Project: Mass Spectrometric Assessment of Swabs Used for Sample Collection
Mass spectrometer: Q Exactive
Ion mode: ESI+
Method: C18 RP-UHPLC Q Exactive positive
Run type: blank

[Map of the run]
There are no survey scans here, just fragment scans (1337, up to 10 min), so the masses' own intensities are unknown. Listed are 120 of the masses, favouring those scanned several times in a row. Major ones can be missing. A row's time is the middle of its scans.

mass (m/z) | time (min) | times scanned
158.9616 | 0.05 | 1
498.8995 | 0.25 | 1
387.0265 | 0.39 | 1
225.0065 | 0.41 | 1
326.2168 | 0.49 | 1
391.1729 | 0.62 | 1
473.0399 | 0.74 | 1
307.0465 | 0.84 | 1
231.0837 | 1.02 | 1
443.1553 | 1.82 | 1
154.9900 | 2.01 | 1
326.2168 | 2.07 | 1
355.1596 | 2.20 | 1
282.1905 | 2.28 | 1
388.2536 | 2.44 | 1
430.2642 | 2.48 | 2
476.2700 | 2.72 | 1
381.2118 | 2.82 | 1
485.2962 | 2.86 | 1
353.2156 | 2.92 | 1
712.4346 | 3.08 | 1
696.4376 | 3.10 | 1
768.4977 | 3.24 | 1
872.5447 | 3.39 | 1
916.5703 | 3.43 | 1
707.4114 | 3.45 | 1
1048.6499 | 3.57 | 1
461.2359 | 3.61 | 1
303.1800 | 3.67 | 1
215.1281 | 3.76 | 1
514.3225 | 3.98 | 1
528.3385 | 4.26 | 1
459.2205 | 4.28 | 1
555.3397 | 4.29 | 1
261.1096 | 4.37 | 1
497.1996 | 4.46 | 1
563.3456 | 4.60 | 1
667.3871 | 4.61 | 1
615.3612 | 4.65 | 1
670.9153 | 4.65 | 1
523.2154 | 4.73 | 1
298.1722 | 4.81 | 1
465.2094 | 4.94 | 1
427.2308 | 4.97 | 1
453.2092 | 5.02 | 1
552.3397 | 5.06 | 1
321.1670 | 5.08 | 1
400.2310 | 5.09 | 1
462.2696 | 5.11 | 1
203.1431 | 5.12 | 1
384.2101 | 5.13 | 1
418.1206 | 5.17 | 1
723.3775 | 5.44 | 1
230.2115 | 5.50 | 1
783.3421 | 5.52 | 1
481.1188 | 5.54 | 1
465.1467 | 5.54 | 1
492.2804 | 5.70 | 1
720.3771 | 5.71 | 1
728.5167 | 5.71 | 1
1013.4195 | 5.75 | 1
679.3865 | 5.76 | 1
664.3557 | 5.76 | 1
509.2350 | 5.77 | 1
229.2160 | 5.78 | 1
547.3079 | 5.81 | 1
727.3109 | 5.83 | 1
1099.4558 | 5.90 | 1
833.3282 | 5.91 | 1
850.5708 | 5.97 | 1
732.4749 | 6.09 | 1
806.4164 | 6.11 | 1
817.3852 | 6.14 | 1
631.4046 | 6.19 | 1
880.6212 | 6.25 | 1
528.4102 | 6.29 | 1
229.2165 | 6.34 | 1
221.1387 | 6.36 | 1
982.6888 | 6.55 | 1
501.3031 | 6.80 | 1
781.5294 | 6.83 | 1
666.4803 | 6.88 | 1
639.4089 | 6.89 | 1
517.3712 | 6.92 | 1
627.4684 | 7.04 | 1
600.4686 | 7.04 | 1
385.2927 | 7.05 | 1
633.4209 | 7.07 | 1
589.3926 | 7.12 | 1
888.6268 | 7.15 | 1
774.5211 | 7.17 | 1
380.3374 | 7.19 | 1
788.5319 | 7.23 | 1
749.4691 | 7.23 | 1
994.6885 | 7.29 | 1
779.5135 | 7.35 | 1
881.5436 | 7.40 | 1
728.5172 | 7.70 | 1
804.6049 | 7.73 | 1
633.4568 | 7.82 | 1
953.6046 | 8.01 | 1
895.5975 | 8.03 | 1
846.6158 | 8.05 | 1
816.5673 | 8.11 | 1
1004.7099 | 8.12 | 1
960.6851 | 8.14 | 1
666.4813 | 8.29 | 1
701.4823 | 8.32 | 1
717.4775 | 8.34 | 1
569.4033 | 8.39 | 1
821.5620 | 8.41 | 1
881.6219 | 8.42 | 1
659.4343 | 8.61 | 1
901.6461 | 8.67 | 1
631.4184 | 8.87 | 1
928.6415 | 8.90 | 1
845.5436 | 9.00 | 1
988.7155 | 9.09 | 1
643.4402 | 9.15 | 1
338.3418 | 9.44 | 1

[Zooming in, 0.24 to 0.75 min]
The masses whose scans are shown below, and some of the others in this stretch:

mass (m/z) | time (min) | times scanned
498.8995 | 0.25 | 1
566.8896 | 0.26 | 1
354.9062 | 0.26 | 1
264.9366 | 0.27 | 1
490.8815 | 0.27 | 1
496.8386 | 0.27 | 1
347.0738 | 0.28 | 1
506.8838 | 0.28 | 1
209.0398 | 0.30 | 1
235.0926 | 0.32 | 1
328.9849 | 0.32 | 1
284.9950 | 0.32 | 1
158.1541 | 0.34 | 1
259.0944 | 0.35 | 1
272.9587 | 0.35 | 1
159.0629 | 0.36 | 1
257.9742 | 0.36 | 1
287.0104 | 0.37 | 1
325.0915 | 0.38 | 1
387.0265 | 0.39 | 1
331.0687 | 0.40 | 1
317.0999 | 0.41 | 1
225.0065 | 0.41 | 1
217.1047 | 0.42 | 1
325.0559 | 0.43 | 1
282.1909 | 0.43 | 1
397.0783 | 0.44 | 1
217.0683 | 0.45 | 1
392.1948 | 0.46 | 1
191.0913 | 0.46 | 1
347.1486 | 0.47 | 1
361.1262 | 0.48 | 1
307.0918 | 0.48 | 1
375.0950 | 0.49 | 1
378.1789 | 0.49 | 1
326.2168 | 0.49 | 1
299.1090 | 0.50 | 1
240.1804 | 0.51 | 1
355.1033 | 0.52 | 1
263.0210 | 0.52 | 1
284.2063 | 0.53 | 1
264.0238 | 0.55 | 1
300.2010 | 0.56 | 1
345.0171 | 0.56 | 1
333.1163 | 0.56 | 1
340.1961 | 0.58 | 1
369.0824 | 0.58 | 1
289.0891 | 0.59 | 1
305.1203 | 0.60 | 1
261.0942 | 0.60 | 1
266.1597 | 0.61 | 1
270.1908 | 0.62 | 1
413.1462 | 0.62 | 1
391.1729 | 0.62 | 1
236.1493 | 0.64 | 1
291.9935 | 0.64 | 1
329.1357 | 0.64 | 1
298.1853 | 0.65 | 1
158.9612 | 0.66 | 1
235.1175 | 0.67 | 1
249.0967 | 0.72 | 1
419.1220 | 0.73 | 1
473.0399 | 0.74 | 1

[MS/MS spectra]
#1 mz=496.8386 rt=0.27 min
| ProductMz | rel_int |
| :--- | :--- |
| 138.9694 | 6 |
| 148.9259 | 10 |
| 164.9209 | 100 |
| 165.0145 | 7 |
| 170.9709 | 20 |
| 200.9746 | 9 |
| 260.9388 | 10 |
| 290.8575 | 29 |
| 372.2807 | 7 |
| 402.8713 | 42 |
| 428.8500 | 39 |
Likely inorganic or metal-containing ion. (p = 0.65)

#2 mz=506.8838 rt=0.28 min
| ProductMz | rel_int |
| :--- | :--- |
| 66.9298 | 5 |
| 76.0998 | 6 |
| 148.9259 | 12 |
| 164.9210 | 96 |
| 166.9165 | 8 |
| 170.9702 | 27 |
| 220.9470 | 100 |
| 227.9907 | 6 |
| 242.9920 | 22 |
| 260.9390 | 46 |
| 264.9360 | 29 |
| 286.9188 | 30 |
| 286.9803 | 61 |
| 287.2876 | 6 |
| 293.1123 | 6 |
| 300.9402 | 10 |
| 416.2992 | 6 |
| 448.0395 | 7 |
Likely inorganic or metal-containing ion. (p = 0.65)

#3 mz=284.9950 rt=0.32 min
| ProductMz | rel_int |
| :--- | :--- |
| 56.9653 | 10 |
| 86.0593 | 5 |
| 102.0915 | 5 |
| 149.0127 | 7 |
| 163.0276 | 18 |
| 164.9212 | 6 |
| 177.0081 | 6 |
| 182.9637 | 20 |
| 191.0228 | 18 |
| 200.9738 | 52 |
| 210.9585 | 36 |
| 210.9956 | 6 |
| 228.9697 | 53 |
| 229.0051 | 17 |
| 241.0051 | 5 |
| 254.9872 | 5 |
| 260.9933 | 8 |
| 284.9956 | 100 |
Likely metal adduct ion. (p = 0.67)

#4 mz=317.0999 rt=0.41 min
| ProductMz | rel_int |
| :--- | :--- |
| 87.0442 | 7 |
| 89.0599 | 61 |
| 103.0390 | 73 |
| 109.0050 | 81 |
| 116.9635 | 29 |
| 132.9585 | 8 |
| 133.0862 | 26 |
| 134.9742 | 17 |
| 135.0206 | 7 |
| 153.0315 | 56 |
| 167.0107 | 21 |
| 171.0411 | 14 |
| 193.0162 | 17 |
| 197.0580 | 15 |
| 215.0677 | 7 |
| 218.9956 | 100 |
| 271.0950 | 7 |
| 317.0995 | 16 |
Neutral losses: C6H10O4 to 171.0411. Low-mass fragments fit 103.0390 C4H7O3+, 89.0599 C4H9O2+, 87.0442 C4H7O2+.

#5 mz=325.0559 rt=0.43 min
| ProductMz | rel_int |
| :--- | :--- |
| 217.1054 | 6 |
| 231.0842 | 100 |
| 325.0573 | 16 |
Ranked ion formulas (unconfirmed): C15H17O4S2+, score 0.20.

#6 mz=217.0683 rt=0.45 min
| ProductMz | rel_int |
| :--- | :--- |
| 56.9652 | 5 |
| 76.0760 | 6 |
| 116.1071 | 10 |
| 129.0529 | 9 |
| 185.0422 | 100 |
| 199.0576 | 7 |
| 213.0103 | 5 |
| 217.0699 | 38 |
C7H14NaO6+; most likely C7H14O6 as [M+Na]+. No structure assigned. (p = 0.94).
Peaks:
- 129.0529 = C4H10NaO3+ loss of C3H4O3
- 185.0422 = C6H10NaO5+ loss of CH4O
- 199.0576 = C7H12NaO5+ loss of H2O
- 217.0699 = C7H14NaO6+ precursor

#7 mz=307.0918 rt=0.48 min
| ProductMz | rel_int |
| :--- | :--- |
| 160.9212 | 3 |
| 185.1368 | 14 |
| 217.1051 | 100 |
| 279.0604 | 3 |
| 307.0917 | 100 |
Ranked ion formulas (unconfirmed): C17H20ClOS+, score 0.40.

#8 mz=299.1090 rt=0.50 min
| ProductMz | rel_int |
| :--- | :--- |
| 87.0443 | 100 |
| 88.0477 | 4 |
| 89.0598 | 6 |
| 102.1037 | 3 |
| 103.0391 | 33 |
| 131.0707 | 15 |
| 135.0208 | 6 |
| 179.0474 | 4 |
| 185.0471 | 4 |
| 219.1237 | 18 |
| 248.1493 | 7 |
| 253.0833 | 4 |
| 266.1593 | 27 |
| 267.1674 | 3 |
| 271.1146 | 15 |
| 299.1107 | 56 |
Ranked ion formulas (unconfirmed): C12H20NaO7+, score 0.11. Neutral losses: CO to 271.1146. Low-mass fragments fit 131.0707 C6H11O3+, 103.0391 C4H7O3+, 89.0598 C4H9O2+, 87.0443 C4H7O2+.

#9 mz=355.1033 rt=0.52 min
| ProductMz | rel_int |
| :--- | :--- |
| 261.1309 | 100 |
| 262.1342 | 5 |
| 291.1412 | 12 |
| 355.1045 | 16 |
C11H24NaO9S+; most likely C11H24O9S as [M+Na]+. No structure assigned. (p = 0.82).
Possible structures for C11H24O9S [M+Na]+ (probability):
- O=S(O)OCOCCOCCOCCOCCOCCO (in silico): 0.14
- not listed: 0.86
Peaks:
- 261.1309 = C10H22NaO6+ loss of CH2O3S
- 291.1412 = C11H24NaO7+ loss of O2S
- 355.1045 = C11H24NaO9S+ precursor

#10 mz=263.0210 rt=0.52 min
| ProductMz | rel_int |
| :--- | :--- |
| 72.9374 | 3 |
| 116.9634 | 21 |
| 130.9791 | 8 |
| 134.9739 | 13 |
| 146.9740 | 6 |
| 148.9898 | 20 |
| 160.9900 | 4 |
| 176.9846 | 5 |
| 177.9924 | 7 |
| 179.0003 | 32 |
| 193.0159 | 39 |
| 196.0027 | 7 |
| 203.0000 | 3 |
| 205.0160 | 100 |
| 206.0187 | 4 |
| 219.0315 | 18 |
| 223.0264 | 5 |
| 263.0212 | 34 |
Probably not a sample metabolite as such: iron adduct ion, FeC8H15O6+. (p = 0.93)

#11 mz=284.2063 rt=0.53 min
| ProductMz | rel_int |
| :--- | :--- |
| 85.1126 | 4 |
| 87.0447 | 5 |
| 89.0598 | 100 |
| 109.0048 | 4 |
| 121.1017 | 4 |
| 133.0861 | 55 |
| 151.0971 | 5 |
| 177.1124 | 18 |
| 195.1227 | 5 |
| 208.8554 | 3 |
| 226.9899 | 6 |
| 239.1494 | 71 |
Tentatively 3,6,9,12,15-Pentaoxaheptadecan-1-ol, CCOCCOCCOCCOCCOCCO (C12H26O6, [M+NH4]+). (p = 0.54). Class: Organooxygen compounds.
Possible structures for C12H26O6 [M+NH4]+ (probability):
- 3,6,9,12,15-Pentaoxaheptadecan-1-ol, CCOCCOCCOCCOCCOCCO: 0.54
- not listed: 0.46
Peaks:
- 87.0447 = C4H7O2+
- 89.0598 = C4H9O2+
- 151.0971 = C6H15O4+
- 195.1227 = C8H19O5+ loss of C4H11NO
- 239.1494 = C10H23O6+ loss of C2H7N

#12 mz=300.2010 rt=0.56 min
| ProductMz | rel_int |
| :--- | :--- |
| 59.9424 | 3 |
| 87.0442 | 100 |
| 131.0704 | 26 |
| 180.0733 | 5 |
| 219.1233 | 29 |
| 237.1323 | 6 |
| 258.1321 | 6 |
[M+NH4]+ of C12H26O7; a weak lead is Hexaethylene glycol, OCCOCCOCCOCCOCCOCCO or something close to it. (p = 0.61).
Possible structures for C12H26O7 [M+NH4]+ (probability):
- Hexaethylene glycol, OCCOCCOCCOCCOCCOCCO: 0.30
- not listed: 0.70
Peaks:
- 87.0442 = C4H7O2+
- 131.0704 = C6H11O3+
- 219.1233 = C10H19O5+

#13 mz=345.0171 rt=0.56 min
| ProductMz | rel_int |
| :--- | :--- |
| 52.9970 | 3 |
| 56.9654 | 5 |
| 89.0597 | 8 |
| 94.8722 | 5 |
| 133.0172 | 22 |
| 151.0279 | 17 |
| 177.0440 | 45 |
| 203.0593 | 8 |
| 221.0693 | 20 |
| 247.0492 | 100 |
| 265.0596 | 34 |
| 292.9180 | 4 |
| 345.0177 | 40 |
Neutral losses: SO3 to 265.0596. Low-mass fragments fit 89.0597 C4H9O2+.

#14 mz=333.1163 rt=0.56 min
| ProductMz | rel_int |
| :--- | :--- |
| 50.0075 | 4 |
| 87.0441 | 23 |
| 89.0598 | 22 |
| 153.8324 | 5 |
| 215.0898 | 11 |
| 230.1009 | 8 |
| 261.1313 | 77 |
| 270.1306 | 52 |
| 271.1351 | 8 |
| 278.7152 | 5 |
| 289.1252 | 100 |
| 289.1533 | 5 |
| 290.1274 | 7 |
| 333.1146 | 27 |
Ranked ion formulas (unconfirmed): C12H22NaO9+, score 0.26. Low-mass fragments fit 89.0598 C4H9O2+, 87.0441 C4H7O2+.

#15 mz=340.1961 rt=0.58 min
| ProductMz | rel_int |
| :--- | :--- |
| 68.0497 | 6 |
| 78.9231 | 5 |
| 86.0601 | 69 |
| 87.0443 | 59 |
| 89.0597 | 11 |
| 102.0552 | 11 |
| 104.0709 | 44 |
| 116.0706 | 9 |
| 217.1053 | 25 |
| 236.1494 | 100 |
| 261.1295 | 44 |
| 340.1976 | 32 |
Ranked ion formulas (unconfirmed): C14H30NO8+, score 0.45. Low-mass fragments fit 116.0706 C5H10NO2+, 104.0709 C4H10NO2+, 102.0552 C4H8NO2+, 89.0597 C4H9O2+, 87.0443 C4H7O2+, 86.0601 C4H8NO+, 68.0497 C4H6N+.

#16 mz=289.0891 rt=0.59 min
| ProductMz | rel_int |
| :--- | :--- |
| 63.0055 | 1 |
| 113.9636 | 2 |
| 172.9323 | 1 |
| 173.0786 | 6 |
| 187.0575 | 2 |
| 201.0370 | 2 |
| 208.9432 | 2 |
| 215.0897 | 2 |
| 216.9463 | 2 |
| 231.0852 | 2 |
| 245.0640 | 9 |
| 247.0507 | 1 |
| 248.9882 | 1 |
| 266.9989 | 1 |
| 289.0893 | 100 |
Ion formula probably C10H18NaO8+. A better scan would help confirm this. (p = 0.76).
Peaks:
- 173.0786 = C6H14NaO4+
- 187.0575 = C6H12NaO5+
- 201.0370 = C6H10NaO6+ loss of C4H8O2
- 215.0897 = C8H16NaO5+ loss of C2H2O3
- 231.0852 = C8H16NaO6+ loss of C2H2O2
- 245.0640 = C8H14NaO7+ loss of C2H4O
- 289.0893 = C10H18NaO8+ precursor

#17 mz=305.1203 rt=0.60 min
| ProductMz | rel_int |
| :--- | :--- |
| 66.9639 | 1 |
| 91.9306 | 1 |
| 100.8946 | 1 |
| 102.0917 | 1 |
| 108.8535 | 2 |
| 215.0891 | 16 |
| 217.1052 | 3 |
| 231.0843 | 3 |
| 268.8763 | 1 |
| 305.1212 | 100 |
Ranked ion formulas (unconfirmed): C17H21O3S+, score 0.27; C11H22NaO8+, score 0.13. Low-mass fragments fit 102.0917 C5H12NO+.

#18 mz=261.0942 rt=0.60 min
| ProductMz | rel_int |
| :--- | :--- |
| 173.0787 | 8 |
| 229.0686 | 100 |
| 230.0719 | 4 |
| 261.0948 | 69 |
C9H18NaO7+; most likely C9H18O7 as [M+Na]+. No structure assigned. (p = 0.81).
Peaks:
- 173.0787 = C6H14NaO4+ loss of C3H4O3
- 229.0686 = C8H14NaO6+ loss of CH4O
- 261.0948 = C9H18NaO7+ precursor

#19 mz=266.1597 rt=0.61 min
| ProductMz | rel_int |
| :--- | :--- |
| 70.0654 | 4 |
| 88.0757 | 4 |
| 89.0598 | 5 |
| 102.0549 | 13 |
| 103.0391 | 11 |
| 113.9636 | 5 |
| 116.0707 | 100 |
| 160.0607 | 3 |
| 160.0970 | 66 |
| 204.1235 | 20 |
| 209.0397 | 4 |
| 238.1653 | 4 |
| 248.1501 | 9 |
Composition C11H24NO6+; not identified further. (p = 0.98). Class: Carboxylic acids and derivatives.
Peaks:
- 70.0654 = C4H8N+
- 89.0598 = C4H9O2+
- 102.0549 = C4H8NO2+
- 103.0391 = C4H7O3+
- 116.0707 = C5H10NO2+
- 160.0970 = C7H14NO3+
- 204.1235 = C9H18NO4+ loss of C2H6O2
- 238.1653 = C10H24NO5+ loss of CO
- 248.1501 = C11H22NO5+ loss of H2O

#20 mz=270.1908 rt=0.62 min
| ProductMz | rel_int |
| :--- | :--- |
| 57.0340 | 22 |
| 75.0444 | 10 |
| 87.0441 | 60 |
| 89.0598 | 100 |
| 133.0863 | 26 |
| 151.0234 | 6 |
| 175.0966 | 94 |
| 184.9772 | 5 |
Ion formula probably C11H28NO6+. (p = 0.61).
Peaks:
- 57.0340 = C3H5O+
- 75.0444 = C3H7O2+
- 87.0441 = C4H7O2+
- 89.0598 = C4H9O2+
- 175.0966 = C8H15O4+

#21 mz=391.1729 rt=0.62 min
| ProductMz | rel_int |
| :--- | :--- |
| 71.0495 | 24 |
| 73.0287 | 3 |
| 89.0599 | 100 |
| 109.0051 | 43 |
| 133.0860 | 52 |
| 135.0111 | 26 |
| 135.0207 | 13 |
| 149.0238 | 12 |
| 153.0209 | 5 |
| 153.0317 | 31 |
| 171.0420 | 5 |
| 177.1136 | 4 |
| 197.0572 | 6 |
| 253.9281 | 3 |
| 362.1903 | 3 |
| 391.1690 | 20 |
Low-mass fragments fit 89.0599 C4H9O2+, 71.0495 C4H7O+.

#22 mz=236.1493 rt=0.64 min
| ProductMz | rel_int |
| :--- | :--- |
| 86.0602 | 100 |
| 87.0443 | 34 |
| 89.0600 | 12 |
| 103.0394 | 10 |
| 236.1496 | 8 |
C10H22NO5+; most likely C10H21NO5 as [M+H]+. No structure assigned. (p = 0.95).
Possible structures for C10H21NO5 [M+H]+ (probability):
- 2-[2-(2-hydroxyethoxy)ethoxy]ethyl 4-aminobutanoate, NCCCC(=O)OCCOCCOCCO: 0.48
- 4-[2-[2-(2-hydroxyethoxy)ethoxy]ethoxy]butanamide, NC(=O)CCCOCCOCCOCCO: 0.04
- not listed: 0.48
Peaks:
- 86.0602 = C4H8NO+
- 87.0443 = C4H7O2+
- 89.0600 = C4H9O2+
- 103.0394 = C4H7O3+
- 236.1496 = C10H22NO5+ precursor

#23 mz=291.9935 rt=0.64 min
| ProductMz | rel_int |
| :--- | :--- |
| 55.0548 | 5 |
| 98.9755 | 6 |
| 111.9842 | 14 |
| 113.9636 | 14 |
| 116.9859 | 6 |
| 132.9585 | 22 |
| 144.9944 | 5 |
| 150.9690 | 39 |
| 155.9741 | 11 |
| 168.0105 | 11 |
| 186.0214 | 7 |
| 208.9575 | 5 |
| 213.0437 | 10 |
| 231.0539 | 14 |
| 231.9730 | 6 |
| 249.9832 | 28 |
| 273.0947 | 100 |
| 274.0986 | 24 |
Probably not a sample metabolite as such: iron adduct ion, FeC14H8N2O2+. (p = 0.64)

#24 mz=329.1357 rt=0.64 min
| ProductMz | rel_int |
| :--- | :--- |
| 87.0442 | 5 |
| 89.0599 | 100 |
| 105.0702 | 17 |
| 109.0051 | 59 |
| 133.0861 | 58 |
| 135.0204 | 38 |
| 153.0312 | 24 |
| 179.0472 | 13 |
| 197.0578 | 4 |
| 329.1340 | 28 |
Ranked ion formulas (unconfirmed): C12H26O8P+, score 0.39; C17H22NaO5+, score 0.23. Low-mass fragments fit 105.0702 C8H9+, 89.0599 C4H9O2+.

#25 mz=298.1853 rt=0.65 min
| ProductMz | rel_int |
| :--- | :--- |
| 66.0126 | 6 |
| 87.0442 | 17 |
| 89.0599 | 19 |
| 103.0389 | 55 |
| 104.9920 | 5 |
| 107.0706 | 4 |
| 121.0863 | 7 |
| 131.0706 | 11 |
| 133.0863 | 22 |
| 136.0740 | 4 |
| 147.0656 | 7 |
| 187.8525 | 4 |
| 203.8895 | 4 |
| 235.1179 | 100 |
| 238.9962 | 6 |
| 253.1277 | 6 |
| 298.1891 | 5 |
C12H28NO7+; most likely C12H24O7 as [M+NH4]+. No structure assigned. (p = 0.88).
Peaks:
- 87.0442 = C4H7O2+
- 89.0599 = C4H9O2+
- 103.0389 = C4H7O3+
- 107.0706 = C4H11O3+
- 121.0863 = C5H13O3+
- 131.0706 = C6H11O3+
- 147.0656 = C6H11O4+
- 235.1179 = C10H19O6+
- 253.1277 = C10H21O7+ loss of C2H7N
- 298.1891 = C12H28NO7+ precursor

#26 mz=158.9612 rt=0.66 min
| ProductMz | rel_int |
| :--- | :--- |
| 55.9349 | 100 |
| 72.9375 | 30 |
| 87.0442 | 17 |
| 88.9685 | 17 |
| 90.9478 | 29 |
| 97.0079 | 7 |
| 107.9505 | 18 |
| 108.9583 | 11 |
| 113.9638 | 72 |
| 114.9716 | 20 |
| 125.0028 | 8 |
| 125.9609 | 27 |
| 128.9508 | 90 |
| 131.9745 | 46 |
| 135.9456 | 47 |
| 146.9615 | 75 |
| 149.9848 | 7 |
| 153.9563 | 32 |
Likely inorganic or metal-containing ion. (p = 0.80)

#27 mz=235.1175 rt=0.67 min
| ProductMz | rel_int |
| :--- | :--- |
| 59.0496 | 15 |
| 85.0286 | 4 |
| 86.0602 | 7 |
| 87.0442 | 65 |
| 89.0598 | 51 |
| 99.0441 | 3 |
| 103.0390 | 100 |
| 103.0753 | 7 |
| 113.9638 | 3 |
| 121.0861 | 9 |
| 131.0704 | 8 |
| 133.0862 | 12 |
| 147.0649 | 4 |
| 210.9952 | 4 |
C10H19O6+; most likely C10H18O6 as [M+H]+. No structure assigned. (p = 0.71).
Possible structures (probability):
- O=C1COCCOCCOCCOCCO1 as [M+H]+ (in silico): 0.12
- O=C(CO)OCCOCCOCCOCCO as [M+H-H2O]+: 0.05
- not listed: 0.83
Peaks:
- 59.0496 = C3H7O+
- 85.0286 = C4H5O2+
- 87.0442 = C4H7O2+
- 89.0598 = C4H9O2+
- 103.0390 = C4H7O3+
- 103.0753 = C5H11O2+
- 121.0861 = C5H13O3+
- 131.0704 = C6H11O3+

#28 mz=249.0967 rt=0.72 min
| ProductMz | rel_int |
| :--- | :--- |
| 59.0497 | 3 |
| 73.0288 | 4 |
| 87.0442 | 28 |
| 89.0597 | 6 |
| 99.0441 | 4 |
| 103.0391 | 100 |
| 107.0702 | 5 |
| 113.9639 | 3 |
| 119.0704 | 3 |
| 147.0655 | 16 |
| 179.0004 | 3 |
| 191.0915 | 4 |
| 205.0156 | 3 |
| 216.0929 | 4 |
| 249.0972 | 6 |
C10H17O7+; most likely C10H16O7 as [M+H]+. No structure assigned. (p = 0.87).
Possible structures for C10H16O7 [M+H]+ (probability):
- 1,4,7,10,13-pentaoxacyclopentadecane-2,6-dione, O=C1COCC(=O)OCCOCCOCCO1: 0.19
- 1,4,7,10,13-pentaoxacyclopentadecane-2,12-dione, O=C1COCCOCCOCC(=O)OCCO1: 0.04
- O=C1COCCOCCOCCOC(=O)CO1 (in silico): 0.03
- O=C1COCCOCC(=O)OCCOCCO1 (in silico): 0.03
- not listed: 0.71
Peaks:
- 73.0288 = C3H5O2+
- 87.0442 = C4H7O2+
- 89.0597 = C4H9O2+
- 103.0391 = C4H7O3+
- 107.0702 = C4H11O3+
- 147.0655 = C6H11O4+
- 191.0915 = C8H15O5+ loss of C2H2O2
- 249.0972 = C10H17O7+ precursor

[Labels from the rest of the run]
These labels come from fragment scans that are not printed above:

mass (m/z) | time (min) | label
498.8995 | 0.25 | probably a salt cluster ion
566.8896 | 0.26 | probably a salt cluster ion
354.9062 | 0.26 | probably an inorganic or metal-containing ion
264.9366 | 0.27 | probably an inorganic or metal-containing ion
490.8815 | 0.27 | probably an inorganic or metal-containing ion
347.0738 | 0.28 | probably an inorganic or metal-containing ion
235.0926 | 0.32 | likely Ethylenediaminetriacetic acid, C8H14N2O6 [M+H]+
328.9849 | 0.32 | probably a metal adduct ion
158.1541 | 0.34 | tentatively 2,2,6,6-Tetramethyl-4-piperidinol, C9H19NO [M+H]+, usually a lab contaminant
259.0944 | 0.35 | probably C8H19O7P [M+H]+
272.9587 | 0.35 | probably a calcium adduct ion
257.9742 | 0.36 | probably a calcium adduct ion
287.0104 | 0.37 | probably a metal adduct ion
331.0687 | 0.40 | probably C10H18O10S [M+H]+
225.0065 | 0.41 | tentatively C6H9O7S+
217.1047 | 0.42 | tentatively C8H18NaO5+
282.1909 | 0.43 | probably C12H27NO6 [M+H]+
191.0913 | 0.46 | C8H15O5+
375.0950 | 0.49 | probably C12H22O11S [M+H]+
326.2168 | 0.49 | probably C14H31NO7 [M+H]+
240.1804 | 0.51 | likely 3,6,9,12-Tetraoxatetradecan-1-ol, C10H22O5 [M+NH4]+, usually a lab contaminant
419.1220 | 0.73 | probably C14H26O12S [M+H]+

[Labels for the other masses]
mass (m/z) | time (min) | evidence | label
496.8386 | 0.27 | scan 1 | probably an inorganic or metal-containing ion
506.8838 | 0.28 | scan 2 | probably an inorganic or metal-containing ion
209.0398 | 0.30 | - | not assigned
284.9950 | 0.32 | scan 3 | probably a metal adduct ion
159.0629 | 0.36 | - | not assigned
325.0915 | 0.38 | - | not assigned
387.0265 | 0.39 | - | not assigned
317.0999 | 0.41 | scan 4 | not assigned
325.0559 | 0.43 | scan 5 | not assigned
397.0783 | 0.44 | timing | probably [M+Na]+ of the molecule that gives 375.0950 (C12H22O11S)
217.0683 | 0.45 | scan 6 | probably C7H14O6 [M+Na]+
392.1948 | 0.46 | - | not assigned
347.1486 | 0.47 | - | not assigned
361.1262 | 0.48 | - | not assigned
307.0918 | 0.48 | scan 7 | not assigned
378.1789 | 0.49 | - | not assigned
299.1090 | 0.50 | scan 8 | not assigned
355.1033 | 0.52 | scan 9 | probably C11H24O9S [M+Na]+
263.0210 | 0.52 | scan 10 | probably an iron adduct ion
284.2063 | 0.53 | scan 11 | tentatively 3,6,9,12,15-Pentaoxaheptadecan-1-ol, C12H26O6 [M+NH4]+, usually a lab contaminant
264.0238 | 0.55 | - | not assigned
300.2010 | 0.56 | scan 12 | tentatively Hexaethylene glycol or an isomer, C12H26O7 [M+NH4]+, usually a lab contaminant
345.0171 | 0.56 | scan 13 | not assigned
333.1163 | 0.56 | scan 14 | not assigned
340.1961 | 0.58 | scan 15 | not assigned
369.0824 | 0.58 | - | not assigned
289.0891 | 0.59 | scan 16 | tentatively C10H18NaO8+
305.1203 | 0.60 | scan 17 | not assigned
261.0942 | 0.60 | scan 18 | probably C9H18O7 [M+Na]+
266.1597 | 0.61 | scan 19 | C11H24NO6+
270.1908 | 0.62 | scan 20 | tentatively C11H28NO6+
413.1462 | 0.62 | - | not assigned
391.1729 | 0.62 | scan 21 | not assigned
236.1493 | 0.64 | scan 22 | probably C10H21NO5 [M+H]+
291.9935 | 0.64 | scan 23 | probably an iron adduct ion
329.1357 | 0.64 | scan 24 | not assigned
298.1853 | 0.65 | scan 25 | probably C12H24O7 [M+NH4]+
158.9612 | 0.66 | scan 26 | probably an inorganic or metal-containing ion
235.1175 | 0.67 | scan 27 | probably C10H18O6 [M+H]+
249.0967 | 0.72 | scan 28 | probably C10H16O7 [M+H]+
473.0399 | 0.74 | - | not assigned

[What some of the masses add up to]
- At 0.49 min, 2 masses probably come from one molecule, C12H22O11S: 375.0950 [M+H]+ and 397.0783 [M+Na]+.